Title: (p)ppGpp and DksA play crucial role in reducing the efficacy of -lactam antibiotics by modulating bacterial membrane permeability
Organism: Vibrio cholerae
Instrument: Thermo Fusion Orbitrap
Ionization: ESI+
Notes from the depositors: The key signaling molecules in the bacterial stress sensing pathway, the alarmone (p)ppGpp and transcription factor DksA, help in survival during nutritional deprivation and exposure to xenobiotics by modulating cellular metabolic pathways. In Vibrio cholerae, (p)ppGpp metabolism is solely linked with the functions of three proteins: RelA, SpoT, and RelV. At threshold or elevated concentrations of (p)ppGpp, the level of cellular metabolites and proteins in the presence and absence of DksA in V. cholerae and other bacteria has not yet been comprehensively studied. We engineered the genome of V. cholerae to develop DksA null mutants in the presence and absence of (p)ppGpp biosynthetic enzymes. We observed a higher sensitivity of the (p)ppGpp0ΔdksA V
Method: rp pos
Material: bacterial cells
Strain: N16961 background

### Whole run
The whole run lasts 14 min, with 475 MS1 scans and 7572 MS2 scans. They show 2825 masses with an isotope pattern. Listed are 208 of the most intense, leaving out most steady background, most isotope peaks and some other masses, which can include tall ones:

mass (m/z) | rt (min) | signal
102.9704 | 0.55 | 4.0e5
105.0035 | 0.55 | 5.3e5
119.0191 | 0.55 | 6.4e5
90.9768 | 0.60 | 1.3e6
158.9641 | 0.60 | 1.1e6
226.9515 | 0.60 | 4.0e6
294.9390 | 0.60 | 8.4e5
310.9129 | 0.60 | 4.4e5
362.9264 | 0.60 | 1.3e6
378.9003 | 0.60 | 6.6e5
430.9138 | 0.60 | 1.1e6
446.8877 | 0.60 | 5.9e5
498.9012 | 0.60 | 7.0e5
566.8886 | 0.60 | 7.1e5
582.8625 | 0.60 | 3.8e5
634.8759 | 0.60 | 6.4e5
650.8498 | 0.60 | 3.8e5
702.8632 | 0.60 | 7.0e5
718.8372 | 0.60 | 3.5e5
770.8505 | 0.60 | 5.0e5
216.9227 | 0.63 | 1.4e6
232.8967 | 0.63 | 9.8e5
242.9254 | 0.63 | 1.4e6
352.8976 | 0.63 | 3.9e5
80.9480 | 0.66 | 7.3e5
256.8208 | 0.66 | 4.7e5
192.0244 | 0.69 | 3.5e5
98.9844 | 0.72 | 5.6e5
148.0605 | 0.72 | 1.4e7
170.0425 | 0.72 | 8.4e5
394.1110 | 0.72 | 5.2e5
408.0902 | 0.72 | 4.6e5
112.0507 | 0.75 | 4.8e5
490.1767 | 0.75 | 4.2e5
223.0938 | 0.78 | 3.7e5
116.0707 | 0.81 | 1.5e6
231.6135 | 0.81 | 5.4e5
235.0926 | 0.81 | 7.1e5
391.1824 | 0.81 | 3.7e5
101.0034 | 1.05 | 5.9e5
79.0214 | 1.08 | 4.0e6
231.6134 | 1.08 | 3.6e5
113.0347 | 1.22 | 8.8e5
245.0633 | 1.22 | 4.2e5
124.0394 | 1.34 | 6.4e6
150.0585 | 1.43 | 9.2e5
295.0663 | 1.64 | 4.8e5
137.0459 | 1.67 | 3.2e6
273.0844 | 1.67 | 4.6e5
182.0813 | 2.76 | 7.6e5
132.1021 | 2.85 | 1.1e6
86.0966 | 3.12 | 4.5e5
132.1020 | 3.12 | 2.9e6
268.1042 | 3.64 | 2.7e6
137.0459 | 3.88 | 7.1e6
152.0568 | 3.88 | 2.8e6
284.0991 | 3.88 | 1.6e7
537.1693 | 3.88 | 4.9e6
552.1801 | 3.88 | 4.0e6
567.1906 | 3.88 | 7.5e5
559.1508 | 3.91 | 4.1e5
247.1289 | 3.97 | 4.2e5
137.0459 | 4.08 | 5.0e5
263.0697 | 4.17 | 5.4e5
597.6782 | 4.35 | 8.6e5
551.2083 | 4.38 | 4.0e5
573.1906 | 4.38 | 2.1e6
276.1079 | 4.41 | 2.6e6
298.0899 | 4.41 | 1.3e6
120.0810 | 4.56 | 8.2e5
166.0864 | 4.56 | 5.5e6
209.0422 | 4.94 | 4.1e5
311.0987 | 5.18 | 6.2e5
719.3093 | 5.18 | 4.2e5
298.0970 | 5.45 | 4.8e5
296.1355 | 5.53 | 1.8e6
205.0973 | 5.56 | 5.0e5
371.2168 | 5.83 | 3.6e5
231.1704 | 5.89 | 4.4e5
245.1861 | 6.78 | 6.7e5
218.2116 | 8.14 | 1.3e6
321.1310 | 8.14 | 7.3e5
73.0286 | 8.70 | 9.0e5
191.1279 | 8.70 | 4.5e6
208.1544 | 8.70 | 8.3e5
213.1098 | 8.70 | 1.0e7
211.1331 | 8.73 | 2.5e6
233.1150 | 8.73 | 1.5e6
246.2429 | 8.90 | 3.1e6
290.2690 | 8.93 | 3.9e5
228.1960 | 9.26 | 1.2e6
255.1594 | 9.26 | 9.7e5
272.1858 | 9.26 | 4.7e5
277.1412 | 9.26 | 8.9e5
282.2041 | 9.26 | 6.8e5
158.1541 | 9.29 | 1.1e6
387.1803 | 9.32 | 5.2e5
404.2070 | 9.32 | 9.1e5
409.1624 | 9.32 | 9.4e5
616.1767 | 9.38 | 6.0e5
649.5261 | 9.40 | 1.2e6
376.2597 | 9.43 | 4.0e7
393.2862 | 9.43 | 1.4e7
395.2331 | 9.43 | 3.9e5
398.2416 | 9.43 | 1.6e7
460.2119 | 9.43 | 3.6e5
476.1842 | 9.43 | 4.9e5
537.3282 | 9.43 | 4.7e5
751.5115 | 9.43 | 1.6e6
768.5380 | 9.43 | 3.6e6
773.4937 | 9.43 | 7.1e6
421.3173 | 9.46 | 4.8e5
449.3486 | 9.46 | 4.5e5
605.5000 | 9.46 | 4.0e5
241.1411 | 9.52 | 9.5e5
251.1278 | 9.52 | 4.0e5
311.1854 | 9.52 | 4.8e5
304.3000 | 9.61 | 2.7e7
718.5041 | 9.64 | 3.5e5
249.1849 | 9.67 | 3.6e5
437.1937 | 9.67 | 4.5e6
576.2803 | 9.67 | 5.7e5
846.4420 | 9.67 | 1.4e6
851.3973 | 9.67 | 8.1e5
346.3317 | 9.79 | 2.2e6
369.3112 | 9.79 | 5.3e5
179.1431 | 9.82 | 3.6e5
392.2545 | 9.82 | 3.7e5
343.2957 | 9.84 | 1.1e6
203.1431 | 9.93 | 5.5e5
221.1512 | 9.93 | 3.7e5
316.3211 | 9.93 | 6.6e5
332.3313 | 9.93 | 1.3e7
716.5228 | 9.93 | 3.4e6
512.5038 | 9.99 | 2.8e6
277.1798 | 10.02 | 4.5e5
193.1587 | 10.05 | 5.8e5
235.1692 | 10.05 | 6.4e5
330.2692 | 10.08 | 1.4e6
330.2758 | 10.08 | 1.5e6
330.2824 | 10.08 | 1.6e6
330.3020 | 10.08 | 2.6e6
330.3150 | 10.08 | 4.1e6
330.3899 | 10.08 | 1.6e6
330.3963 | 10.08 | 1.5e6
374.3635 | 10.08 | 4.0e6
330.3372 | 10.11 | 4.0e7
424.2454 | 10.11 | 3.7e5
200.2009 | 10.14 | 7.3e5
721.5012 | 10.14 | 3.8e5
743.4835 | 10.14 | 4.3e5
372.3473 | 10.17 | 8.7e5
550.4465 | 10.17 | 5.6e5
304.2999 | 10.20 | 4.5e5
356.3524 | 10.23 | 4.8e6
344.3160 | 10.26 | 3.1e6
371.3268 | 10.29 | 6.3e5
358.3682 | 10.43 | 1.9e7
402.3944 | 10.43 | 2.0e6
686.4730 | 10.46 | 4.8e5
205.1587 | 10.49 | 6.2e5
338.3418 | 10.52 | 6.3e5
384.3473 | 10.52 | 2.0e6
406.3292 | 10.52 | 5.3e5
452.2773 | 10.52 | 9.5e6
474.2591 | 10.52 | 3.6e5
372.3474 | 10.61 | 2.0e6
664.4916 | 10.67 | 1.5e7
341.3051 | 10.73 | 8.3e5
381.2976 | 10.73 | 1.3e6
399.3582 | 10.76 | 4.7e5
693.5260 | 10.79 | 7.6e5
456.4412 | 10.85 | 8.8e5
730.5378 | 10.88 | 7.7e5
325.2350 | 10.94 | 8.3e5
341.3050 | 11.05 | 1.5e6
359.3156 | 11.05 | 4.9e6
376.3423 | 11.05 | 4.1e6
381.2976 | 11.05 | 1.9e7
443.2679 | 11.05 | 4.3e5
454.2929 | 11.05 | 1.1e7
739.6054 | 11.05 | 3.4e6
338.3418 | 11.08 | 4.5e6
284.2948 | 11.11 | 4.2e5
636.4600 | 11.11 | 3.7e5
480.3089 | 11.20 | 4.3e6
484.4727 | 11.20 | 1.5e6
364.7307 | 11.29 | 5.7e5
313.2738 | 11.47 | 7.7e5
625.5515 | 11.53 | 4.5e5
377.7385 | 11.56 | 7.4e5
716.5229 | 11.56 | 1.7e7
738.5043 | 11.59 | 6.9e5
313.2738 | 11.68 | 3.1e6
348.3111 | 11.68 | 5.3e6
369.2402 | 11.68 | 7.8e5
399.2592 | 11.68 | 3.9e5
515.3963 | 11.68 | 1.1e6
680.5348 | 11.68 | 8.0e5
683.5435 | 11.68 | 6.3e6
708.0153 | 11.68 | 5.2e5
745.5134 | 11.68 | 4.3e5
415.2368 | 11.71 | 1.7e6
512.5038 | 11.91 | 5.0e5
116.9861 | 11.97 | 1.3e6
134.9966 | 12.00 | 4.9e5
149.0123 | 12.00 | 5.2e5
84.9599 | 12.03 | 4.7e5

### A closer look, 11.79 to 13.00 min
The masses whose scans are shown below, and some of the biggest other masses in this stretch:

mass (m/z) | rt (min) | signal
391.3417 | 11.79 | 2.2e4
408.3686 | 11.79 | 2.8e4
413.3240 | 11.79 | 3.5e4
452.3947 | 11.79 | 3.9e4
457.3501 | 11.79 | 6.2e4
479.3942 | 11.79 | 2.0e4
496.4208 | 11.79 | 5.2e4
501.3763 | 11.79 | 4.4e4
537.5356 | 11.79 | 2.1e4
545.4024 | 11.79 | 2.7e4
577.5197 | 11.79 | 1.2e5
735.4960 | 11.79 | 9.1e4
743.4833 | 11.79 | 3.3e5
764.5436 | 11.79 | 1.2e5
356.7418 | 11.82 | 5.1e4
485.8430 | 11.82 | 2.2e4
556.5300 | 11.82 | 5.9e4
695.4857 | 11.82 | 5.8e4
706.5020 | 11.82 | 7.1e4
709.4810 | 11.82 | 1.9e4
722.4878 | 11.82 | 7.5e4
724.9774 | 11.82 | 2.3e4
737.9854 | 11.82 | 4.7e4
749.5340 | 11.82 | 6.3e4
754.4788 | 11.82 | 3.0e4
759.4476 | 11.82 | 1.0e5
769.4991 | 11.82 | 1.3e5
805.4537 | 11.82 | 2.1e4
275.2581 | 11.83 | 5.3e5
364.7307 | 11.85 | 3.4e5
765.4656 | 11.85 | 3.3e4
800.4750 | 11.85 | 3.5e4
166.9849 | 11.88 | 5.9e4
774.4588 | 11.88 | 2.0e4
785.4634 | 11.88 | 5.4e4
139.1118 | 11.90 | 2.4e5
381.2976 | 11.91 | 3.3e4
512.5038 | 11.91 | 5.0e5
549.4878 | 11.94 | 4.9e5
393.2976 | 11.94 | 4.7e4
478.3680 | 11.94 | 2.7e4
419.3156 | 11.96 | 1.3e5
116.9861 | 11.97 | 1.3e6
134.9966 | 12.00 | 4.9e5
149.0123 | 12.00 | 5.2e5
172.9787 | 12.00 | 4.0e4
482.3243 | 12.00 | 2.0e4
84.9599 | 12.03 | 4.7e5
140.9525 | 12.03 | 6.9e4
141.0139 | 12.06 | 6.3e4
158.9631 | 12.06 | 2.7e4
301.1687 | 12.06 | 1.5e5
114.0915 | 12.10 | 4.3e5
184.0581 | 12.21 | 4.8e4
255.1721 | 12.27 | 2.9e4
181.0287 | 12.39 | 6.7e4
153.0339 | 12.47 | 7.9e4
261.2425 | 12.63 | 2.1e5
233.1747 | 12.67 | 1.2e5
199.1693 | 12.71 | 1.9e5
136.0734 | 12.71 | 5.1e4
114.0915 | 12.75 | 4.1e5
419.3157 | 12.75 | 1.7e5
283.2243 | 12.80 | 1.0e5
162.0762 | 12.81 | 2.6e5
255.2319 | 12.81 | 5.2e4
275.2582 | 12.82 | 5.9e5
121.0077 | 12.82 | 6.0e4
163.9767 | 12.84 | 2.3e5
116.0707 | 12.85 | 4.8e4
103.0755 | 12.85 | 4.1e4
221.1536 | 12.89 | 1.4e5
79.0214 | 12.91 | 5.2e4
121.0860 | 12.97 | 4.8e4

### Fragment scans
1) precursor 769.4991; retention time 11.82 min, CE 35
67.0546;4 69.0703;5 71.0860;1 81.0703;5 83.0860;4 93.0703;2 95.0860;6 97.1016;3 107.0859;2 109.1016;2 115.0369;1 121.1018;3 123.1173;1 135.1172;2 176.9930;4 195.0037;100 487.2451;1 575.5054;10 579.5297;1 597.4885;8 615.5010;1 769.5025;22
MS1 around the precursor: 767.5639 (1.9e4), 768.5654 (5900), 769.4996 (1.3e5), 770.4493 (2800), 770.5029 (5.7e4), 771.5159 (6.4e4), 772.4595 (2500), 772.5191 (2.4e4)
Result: Ion C40H75NaO10P+, likely [M+Na]+ of C40H75O10P; structure open. Likely class: Glycerophospholipids.
Peak assignments:
- 67.0546 C5H7+
- 69.0703 C5H9+
- 81.0703 C6H9+
- 83.0860 C6H11+
- 95.0860 C7H11+
- 195.0037 C3H9NaO6P+
- 769.5025 C40H75NaO10P+ (precursor)

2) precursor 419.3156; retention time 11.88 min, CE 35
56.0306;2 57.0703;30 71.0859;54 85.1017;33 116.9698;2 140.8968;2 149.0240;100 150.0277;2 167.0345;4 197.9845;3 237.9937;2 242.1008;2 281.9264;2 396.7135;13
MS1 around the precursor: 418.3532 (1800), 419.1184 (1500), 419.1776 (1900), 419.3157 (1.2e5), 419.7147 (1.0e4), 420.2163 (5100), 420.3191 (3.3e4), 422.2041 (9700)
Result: Level 4: C26H42O4 | [M+H]+.
Peak assignments:
- 57.0703 C4H9+
- 71.0859 C5H11+
- 85.1017 C6H13+
- 149.0240 C8H5O3+

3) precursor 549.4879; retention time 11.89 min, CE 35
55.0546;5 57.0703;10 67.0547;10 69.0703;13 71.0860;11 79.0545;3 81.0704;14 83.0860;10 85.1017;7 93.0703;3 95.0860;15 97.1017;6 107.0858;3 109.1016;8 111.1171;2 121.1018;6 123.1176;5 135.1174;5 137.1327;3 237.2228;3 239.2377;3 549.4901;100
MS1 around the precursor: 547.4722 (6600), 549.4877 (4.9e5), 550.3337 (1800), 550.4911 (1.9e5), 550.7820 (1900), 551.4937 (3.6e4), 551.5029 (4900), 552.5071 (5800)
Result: Ion formula C35H65O4+; adduct and structure open.
Peak assignments:
- 55.0546 C4H7+
- 57.0703 C4H9+
- 67.0547 C5H7+
- 69.0703 C5H9+
- 71.0860 C5H11+
- 79.0545 C6H7+
- 81.0704 C6H9+
- 83.0860 C6H11+
- 85.1017 C6H13+
- 93.0703 C7H9+
- 95.0860 C7H11+
- 97.1017 C7H13+
- 107.0858 C8H11+
- 109.1016 C8H13+
- 111.1171 C8H15+
- 121.1018 C9H13+
- 123.1176 C9H15+
- 135.1174 C10H15+
- 137.1327 C10H17+
- 237.2228 C16H29O+
- 239.2377 C16H31O+
- 549.4901 C35H65O4+ (precursor)

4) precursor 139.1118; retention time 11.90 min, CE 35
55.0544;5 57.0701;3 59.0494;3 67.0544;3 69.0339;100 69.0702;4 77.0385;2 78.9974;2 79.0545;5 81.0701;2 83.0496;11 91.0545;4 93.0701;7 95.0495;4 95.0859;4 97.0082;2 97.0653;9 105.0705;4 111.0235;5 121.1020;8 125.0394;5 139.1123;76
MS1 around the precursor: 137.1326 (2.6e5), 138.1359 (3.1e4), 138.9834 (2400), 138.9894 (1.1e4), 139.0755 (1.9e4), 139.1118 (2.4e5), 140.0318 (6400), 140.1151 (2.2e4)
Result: Isophorone, C9H14O, [M+H]+, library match (level 2). SMILES CC1=CC(=O)CC(C)(C)C1.
Peak assignments:
- 67.0544 C5H7+ (loss of C4H8O)
- 69.0339 C4H5O+ (loss of C5H10)
- 77.0385 C6H5+
- 79.0545 C6H7+ (loss of C3H8O)
- 81.0701 C6H9+ (loss of C3H6O)
- 83.0496 C5H7O+ (loss of C4H8)
- 91.0545 C7H7+
- 93.0701 C7H9+ (loss of C2H6O)
- 95.0859 C7H11+ (loss of C2H4O)
- 97.0653 C6H9O+ (loss of C3H6)
- 105.0705 C8H9+
- 121.1020 C9H13+ (loss of H2O)
- 139.1123 C9H15O+ (precursor)

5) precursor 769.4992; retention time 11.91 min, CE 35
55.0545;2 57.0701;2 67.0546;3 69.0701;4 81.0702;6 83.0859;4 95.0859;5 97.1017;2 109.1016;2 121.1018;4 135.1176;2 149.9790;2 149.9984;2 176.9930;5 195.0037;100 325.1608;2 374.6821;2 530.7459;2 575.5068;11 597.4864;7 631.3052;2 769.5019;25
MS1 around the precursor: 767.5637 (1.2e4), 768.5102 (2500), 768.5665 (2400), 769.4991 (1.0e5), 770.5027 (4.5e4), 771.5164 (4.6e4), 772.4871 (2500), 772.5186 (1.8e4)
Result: Ion C40H75NaO10P+, likely [M+Na]+ of C40H75O10P; structure open. Likely class: Glycerophospholipids.
Peak assignments:
- 69.0701 C5H9+
- 81.0702 C6H9+
- 83.0859 C6H11+
- 95.0859 C7H11+
- 176.9930 C3H7NaO5P+
- 195.0037 C3H9NaO6P+
- 575.5068 C37H67O4+ (loss of C3H8NaO6P)
- 769.5019 C40H75NaO10P+ (precursor)

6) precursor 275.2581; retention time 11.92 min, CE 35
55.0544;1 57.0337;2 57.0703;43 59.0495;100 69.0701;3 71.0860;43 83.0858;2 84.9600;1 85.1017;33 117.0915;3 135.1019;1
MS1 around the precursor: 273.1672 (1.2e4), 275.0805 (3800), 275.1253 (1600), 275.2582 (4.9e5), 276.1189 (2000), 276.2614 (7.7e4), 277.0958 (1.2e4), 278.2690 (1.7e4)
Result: Ion C16H35O3+, likely [M+H]+ of C16H34O3; structure open.
Possible structures for C16H34O3 [M+H]+ (probability):
- 1-(1-decoxypropan-2-yloxy)propan-2-ol, CCCCCCCCCCOCC(C)OCC(C)O 0.11
- CC(C)CCCC(C)CCOCC(C)OCC(C)O (in silico) 0.08
- not listed 0.81
Peak assignments:
- 57.0703 C4H9+
- 59.0495 C3H7O+
- 71.0860 C5H11+
- 85.1017 C6H13+ (loss of C10H22O3)

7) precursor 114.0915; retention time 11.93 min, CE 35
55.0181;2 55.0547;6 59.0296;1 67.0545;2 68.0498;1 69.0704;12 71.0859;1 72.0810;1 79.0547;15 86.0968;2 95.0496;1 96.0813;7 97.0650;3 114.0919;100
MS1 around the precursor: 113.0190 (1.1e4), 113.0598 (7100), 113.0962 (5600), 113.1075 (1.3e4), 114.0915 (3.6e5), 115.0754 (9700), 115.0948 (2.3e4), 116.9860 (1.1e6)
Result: Ion formula C6H12NO+; adduct and structure open.
Peak assignments:
- 55.0181 C3H3O+ (loss of C3H9N)
- 55.0547 C4H7+ (loss of C2H5NO)
- 67.0545 C5H7+ (loss of CH5NO)
- 68.0498 C4H6N+ (loss of C2H6O)
- 69.0704 C5H9+ (loss of CH3NO)
- 71.0859 C5H11+ (loss of HNCO)
- 72.0810 C4H10N+ (loss of C2H2O)
- 79.0547 C6H7+ (loss of H2O + NH3)
- 86.0968 C5H12N+ (loss of CO)
- 96.0813 C6H10N+ (loss of H2O)
- 97.0650 C6H9O+ (loss of NH3)
- 114.0919 C6H12NO+ (precursor)

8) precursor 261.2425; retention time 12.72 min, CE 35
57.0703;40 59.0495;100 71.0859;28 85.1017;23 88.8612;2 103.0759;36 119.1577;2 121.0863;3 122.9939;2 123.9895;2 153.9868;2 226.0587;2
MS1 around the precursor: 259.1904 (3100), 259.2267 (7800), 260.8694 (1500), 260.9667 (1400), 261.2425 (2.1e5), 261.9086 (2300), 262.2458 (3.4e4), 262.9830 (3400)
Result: Ion C15H33O3+, likely [M+H]+ of C15H32O3; structure open. Likely class: Organooxygen compounds.
Possible structures for C15H32O3 [M+H]+ (probability):
- 1-[2-(2-methoxyethoxy)ethoxy]decane, CCCCCCCCCCOCCOCCOC 0.45
- not listed 0.55
Peak assignments:
- 57.0703 C4H9+
- 59.0495 C3H7O+
- 71.0859 C5H11+ (loss of C10H22O3)
- 85.1017 C6H13+ (loss of C9H20O3)
- 103.0759 C5H11O2+ (loss of C10H22O)

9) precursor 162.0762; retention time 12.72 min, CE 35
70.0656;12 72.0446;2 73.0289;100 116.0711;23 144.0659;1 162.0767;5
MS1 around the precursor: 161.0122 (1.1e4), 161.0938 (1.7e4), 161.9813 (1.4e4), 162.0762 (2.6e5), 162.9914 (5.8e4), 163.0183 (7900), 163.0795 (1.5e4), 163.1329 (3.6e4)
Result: Ion formula C6H12NO4+; adduct and structure open.
Peak assignments:
- 70.0656 C4H8N+ (loss of C2H4O4)
- 73.0289 C3H5O2+ (loss of C3H7NO2)
- 116.0711 C5H10NO2+ (loss of CH2O2)
- 162.0767 C6H12NO4+ (precursor)

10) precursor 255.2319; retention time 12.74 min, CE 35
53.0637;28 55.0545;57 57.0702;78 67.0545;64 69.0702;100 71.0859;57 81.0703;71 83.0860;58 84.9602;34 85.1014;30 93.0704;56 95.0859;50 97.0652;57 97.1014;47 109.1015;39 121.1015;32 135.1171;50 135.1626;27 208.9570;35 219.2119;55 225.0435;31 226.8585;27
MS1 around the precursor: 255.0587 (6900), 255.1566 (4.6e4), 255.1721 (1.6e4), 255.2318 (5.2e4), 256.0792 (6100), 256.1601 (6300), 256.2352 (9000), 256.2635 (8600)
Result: Ion formula C16H31O2+; adduct and structure open.
Peak assignments:
- 55.0545 C4H7+
- 57.0702 C4H9+ (loss of C12H22O2)
- 67.0545 C5H7+ (loss of C11H24O2)
- 69.0702 C5H9+ (loss of C11H22O2)
- 71.0859 C5H11+ (loss of C11H20O2)
- 81.0703 C6H9+ (loss of C10H22O2)
- 83.0860 C6H11+ (loss of C10H20O2)
- 85.1014 C6H13+ (loss of C10H18O2)
- 93.0704 C7H9+
- 95.0859 C7H11+ (loss of C9H20O2)
- 97.0652 C6H9O+ (loss of C10H22O)
- 97.1014 C7H13+ (loss of C9H18O2)
- 109.1015 C8H13+ (loss of C8H18O2)
- 121.1015 C9H13+
- 135.1171 C10H15+
- 219.2119 C16H27+ (loss of 2 H2O)

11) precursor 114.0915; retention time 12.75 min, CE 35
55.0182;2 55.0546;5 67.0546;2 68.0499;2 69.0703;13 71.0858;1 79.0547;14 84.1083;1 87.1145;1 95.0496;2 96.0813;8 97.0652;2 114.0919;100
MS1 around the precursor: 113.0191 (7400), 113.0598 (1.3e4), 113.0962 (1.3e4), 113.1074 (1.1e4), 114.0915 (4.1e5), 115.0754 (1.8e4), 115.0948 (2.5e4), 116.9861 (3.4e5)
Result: Ion formula C6H12NO+; adduct and structure open.
Peak assignments:
- 55.0182 C3H3O+ (loss of C3H9N)
- 55.0546 C4H7+ (loss of C2H5NO)
- 67.0546 C5H7+ (loss of CH5NO)
- 68.0499 C4H6N+ (loss of C2H6O)
- 69.0703 C5H9+ (loss of CH3NO)
- 71.0858 C5H11+ (loss of HNCO)
- 79.0547 C6H7+ (loss of H2O + NH3)
- 96.0813 C6H10N+ (loss of H2O)
- 97.0652 C6H9O+ (loss of NH3)
- 114.0919 C6H12NO+ (precursor)

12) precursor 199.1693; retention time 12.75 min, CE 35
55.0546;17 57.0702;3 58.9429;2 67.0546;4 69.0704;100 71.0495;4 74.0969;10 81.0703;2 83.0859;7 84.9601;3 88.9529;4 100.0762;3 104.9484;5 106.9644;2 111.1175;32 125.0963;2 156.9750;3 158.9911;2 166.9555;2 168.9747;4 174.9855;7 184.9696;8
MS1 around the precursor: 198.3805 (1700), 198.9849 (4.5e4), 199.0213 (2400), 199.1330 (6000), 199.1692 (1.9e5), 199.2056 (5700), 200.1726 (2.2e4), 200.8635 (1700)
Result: Ion formula C12H23O2+; adduct and structure open.
Peak assignments:
- 55.0546 C4H7+ (loss of C8H16O2)
- 69.0704 C5H9+ (loss of C7H14O2)
- 83.0859 C6H11+ (loss of C6H12O2)
- 111.1175 C8H15+ (loss of C4H8O2)

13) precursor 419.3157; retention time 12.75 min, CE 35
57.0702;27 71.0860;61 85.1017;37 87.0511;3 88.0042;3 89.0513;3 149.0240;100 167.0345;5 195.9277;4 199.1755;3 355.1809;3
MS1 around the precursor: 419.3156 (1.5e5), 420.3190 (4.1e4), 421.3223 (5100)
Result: Formula C26H42O4 ([M+H]+), rings plus double bonds: 6. No structure assigned.
Peak assignments:
- 57.0702 C4H9+
- 71.0860 C5H11+
- 85.1017 C6H13+
- 149.0240 C8H5O3+
- 167.0345 C8H7O4+

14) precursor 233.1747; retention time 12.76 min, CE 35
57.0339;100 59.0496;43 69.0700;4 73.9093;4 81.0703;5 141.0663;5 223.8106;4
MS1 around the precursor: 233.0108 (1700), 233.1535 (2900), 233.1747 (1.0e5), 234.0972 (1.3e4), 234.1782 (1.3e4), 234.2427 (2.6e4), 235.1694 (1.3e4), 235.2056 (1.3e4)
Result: Ion formula C12H25O4+; adduct and structure open.
Possible structures (probability):
- C=CCOCC(C)OCC(C)OCC(C)O as [M+H]+ 0.05
- Tetrapropylene glycol, CC(O)COC(C)COC(C)COC(C)CO as [M+H-H2O]+ 0.05
- not listed 0.90
Peak assignments:
- 57.0339 C3H5O+ (loss of C9H20O3)
- 59.0496 C3H7O+ (loss of C9H18O3)
- 81.0703 C6H9+

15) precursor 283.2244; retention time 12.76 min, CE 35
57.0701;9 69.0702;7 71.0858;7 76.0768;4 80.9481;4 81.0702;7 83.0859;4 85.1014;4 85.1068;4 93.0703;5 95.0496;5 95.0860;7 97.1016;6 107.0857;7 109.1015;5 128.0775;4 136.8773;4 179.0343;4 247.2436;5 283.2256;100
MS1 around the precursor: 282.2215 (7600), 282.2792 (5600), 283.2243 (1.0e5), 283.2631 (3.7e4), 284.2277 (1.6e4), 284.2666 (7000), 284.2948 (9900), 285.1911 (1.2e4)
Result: Ion C15H32NaO3+, likely [M+Na]+ of C15H32O3; structure open. Another ion of the same compound would help confirm this.
Peak assignments:
- 57.0701 C4H9+
- 69.0702 C5H9+
- 71.0858 C5H11+
- 81.0702 C6H9+
- 83.0859 C6H11+
- 85.1014 C6H13+ (loss of C9H19NaO3)
- 93.0703 C7H9+
- 95.0860 C7H11+
- 97.1016 C7H13+
- 107.0857 C8H11+
- 109.1015 C8H13+
- 283.2256 C15H32NaO3+ (precursor)

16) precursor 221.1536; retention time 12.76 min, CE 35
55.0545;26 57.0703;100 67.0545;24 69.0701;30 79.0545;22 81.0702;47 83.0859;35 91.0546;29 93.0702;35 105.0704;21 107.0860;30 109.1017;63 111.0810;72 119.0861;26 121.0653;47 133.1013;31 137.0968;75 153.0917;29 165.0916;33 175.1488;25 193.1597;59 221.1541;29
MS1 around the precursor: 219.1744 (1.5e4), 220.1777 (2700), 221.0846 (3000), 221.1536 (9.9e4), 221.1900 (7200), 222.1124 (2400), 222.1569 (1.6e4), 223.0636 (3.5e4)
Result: Ion formula C14H21O2+; adduct and structure open.
Peak assignments:
- 55.0545 C4H7+ (loss of C10H14O2)
- 57.0703 C4H9+ (loss of C10H12O2)
- 67.0545 C5H7+ (loss of C9H14O2)
- 69.0701 C5H9+ (loss of C9H12O2)
- 79.0545 C6H7+ (loss of C8H14O2)
- 81.0702 C6H9+ (loss of C8H12O2)
- 83.0859 C6H11+ (loss of C8H10O2)
- 91.0546 C7H7+ (loss of C7H14O2)
- 93.0702 C7H9+ (loss of C7H12O2)
- 105.0704 C8H9+ (loss of C6H12O2)
- 107.0860 C8H11+ (loss of C6H10O2)
- 109.1017 C8H13+ (loss of C6H8O2)
- 111.0810 C7H11O+ (loss of C7H10O)
- 119.0861 C9H11+ (loss of C5H10O2)
- 121.0653 C8H9O+ (loss of C6H12O)
- 133.1013 C10H13+ (loss of C4H8O2)
- 137.0968 C9H13O+ (loss of C5H8O)
- 153.0917 C9H13O2+ (loss of C5H8)
- 165.0916 C10H13O2+ (loss of C4H8)
- 175.1488 C13H19+ (loss of CH2O2)
- 193.1597 C13H21O+ (loss of CO)
- 221.1541 C14H21O2+ (precursor)

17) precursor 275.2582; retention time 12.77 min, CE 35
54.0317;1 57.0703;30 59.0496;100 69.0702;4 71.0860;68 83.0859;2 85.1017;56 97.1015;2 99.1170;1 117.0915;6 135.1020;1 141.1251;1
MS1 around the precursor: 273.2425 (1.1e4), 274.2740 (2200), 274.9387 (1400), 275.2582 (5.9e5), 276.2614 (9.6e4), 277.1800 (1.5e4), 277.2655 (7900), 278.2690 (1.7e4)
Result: Ion C16H35O3+, likely [M+H]+ of C16H34O3; structure open.
Possible structures for C16H34O3 [M+H]+ (probability):
- 1-(1-decoxypropan-2-yloxy)propan-2-ol, CCCCCCCCCCOCC(C)OCC(C)O 0.11
- CC(C)CCCC(C)CCOCC(C)OCC(C)O (in silico) 0.08
- not listed 0.81
Peak assignments:
- 57.0703 C4H9+
- 59.0496 C3H7O+
- 69.0702 C5H9+
- 71.0860 C5H11+
- 85.1017 C6H13+ (loss of C10H22O3)
- 117.0915 C6H13O2+ (loss of C10H22O)

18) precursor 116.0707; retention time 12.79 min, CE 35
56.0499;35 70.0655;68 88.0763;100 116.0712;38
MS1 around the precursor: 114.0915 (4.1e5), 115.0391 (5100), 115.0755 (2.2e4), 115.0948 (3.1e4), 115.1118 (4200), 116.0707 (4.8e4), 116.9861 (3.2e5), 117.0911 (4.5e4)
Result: Ion formula C5H10NO2+; adduct and structure open. Likely class: Carboxylic acids and derivatives.
Possible structures (probability):
- N-Formylmorpholine, O=CN1CCOCC1 as [M+H]+ 0.07
- N-Lactoyl ethanolamine, CC(O)C(=O)NCCO as [M+H-H2O]+ 0.06
- 3-hydroxy-3-methylazetidine-1-carbaldehyde, CC1(O)CN(C=O)C1 as [M+H]+ 0.05
- not listed 0.82
Peak assignments:
- 56.0499 C3H6N+ (loss of C2H4O2)
- 70.0655 C4H8N+ (loss of CH2O2)
- 88.0763 C4H10NO+ (loss of CO)
- 116.0712 C5H10NO2+ (precursor)

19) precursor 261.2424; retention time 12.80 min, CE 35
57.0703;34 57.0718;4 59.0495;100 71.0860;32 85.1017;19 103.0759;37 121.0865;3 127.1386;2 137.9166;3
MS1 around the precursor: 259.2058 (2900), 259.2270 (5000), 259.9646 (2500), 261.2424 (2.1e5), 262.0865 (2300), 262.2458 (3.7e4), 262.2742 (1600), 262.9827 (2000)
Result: Ion C15H33O3+, likely [M+H]+ of C15H32O3; structure open. Likely class: Organooxygen compounds.
Possible structures for C15H32O3 [M+H]+ (probability):
- 1-[2-(2-methoxyethoxy)ethoxy]decane, CCCCCCCCCCOCCOCCOC 0.45
- not listed 0.55
Peak assignments:
- 57.0703 C4H9+
- 59.0495 C3H7O+
- 71.0860 C5H11+ (loss of C10H22O3)
- 85.1017 C6H13+ (loss of C9H20O3)
- 103.0759 C5H11O2+ (loss of C10H22O)

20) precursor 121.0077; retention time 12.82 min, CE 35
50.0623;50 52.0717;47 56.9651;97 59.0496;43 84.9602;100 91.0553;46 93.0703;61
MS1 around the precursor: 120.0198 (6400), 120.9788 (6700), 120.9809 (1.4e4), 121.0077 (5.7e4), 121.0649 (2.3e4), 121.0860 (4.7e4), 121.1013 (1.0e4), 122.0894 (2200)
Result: Likely inorganic or metal-containing ion. This scan alone may not settle the call. The spectrum may be mixed.

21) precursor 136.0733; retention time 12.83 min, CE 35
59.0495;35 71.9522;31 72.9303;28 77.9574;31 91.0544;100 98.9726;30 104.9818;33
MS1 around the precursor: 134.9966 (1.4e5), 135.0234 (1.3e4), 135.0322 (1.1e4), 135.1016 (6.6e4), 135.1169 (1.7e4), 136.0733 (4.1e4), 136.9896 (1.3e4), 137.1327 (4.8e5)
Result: Ion formula C6H11NNaO+; adduct and structure open. Another ion of the same compound would help confirm this.

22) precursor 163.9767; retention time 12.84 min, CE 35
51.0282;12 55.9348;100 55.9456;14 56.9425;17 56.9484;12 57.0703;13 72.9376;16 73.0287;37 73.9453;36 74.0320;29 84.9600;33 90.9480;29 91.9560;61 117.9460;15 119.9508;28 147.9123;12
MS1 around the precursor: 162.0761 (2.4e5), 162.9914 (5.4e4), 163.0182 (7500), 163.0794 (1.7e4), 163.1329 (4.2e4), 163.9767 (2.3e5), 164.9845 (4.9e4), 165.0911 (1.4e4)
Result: Likely inorganic or metal-containing ion.

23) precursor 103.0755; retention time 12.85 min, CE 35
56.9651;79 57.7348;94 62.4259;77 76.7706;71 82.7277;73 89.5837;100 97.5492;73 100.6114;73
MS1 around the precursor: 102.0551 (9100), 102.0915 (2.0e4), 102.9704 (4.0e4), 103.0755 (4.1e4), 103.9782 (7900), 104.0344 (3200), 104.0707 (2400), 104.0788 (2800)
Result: Tentative composition C5H11O2+. This scan alone may not settle the call. Much of the strong signal is not assigned to this ion. The spectrum may be mixed.

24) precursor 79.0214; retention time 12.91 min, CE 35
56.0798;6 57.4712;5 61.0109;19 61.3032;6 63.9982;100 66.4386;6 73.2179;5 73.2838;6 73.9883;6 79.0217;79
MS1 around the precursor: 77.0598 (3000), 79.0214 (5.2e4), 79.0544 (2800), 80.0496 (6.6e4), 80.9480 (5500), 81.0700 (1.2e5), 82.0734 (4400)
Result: Likely Dimethyl sulfoxide, C[S+](C)[O-] or a close isomer (C2H6OS, [M+H]+).
Possible structures for C2H6OS [M+H]+ (probability):
- Dimethyl sulfoxide, C[S+](C)[O-] 0.48
- 2-Mercaptoethanol, OCCS 0.08
- not listed 0.44
Peak assignments:
- 61.0109 C2H5S+ (loss of H2O)
- 79.0217 C2H7OS+ (precursor)

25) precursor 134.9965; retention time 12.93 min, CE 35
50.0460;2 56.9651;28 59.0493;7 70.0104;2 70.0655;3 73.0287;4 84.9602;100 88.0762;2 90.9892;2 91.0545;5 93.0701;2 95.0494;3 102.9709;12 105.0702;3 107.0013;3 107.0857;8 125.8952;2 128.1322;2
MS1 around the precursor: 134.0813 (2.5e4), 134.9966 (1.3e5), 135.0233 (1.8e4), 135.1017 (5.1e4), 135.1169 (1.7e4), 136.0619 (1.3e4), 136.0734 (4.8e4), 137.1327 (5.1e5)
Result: Reads as calcium adduct ion (CaC2H7O4+).

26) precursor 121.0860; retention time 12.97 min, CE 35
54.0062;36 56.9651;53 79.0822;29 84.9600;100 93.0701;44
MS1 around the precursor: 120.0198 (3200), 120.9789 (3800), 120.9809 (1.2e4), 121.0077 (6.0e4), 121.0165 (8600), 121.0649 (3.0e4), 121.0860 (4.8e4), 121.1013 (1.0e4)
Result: Tentative composition C5H13O3+. Much of the strong signal is not assigned to this ion. The spectrum may be mixed.

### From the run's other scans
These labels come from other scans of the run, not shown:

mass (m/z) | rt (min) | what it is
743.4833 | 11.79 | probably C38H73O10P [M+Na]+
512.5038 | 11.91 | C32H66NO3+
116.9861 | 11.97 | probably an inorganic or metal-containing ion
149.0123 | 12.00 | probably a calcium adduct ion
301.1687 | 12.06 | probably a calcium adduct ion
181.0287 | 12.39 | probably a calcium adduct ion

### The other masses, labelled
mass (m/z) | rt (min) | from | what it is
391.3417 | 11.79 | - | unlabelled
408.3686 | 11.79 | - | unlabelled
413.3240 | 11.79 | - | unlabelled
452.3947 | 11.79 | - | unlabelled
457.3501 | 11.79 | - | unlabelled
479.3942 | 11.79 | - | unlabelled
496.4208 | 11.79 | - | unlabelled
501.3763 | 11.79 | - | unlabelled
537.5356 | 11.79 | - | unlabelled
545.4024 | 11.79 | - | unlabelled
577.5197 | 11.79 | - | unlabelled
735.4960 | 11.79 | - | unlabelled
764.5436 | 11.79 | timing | probably [M+NH4]+ of the molecule that gives 769.4991 (C40H75O10P)
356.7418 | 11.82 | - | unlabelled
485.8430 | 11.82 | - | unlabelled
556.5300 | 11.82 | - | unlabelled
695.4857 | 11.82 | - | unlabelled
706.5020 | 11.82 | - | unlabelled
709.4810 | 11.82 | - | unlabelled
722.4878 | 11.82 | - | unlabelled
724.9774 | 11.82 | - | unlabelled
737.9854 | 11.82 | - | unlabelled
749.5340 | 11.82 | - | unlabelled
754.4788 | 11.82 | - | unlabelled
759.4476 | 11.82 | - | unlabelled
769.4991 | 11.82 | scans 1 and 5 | probably C40H75O10P [M+Na]+
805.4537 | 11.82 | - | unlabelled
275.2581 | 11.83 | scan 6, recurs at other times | probably C16H34O3 [M+H]+ (perhaps background, or a peak's tail)
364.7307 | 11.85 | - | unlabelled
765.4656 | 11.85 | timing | probably [M+2Na-H]+ of the molecule that gives 743.4833 (C38H73O10P)
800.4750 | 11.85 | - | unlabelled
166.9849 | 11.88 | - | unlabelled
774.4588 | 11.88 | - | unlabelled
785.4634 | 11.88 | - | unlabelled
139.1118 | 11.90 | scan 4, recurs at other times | putatively Isophorone, C9H14O [M+H]+ (perhaps background, or a peak's tail)
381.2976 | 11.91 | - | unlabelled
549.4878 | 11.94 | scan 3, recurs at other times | C35H65O4+ (perhaps background, or a peak's tail)
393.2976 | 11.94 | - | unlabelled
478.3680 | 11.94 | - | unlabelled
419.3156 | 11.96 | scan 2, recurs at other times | probably C26H42O4 [M+H]+ (perhaps background, or a peak's tail)
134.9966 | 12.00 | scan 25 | probably a calcium adduct ion
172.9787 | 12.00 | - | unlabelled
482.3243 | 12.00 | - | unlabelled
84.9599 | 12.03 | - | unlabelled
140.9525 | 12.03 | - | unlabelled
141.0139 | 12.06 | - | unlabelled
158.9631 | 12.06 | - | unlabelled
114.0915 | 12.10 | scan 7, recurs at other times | C6H12NO+ (perhaps background, or a peak's tail)
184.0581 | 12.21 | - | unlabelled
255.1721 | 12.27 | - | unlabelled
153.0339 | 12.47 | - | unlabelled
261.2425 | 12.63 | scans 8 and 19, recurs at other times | probably C15H32O3 [M+H]+ (perhaps background, or a peak's tail)
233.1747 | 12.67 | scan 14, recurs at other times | C12H25O4+ (perhaps background, or a peak's tail)
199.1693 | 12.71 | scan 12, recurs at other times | C12H23O2+ (perhaps background, or a peak's tail)
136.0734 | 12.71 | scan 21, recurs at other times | probably C6H11NNaO+ (perhaps background, or a peak's tail)
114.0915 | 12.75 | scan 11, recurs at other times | C6H12NO+ (perhaps background, or a peak's tail)
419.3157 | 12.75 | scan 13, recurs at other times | probably C26H42O4 [M+H]+ (perhaps background, or a peak's tail)
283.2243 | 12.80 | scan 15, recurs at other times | probably C15H32O3 [M+Na]+ (perhaps background, or a peak's tail)
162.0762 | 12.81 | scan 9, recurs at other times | C6H12NO4+ (perhaps background, or a peak's tail)
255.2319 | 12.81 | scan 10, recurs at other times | C16H31O2+ (perhaps background, or a peak's tail)
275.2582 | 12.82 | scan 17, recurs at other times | probably C16H34O3 [M+H]+ (perhaps background, or a peak's tail)
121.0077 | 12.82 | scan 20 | probably an inorganic or metal-containing ion
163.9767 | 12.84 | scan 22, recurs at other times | probably an inorganic or metal-containing ion (perhaps background, or a peak's tail)
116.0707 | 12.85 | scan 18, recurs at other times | C5H10NO2+ (perhaps background, or a peak's tail)
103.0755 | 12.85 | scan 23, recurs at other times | tentatively C5H11O2+ (the spectrum may be mixed) (perhaps background, or a peak's tail)
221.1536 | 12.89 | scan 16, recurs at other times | C14H21O2+ (perhaps background, or a peak's tail)
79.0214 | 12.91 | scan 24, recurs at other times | likely Dimethyl sulfoxide or an isomer, C2H6OS [M+H]+, usually a lab contaminant (perhaps background, or a peak's tail)
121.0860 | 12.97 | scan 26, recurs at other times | tentatively C5H13O3+ (the spectrum may be mixed) (perhaps background, or a peak's tail)

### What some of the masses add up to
- At 11.79 min, 2 masses probably come from one molecule, C38H73O10P: 743.4833 [M+Na]+ and 765.4656 [M+2Na-H]+.
- At 11.82 min, 2 masses probably come from one molecule, C40H75O10P: 769.4991 [M+Na]+ and 764.5436 [M+NH4]+.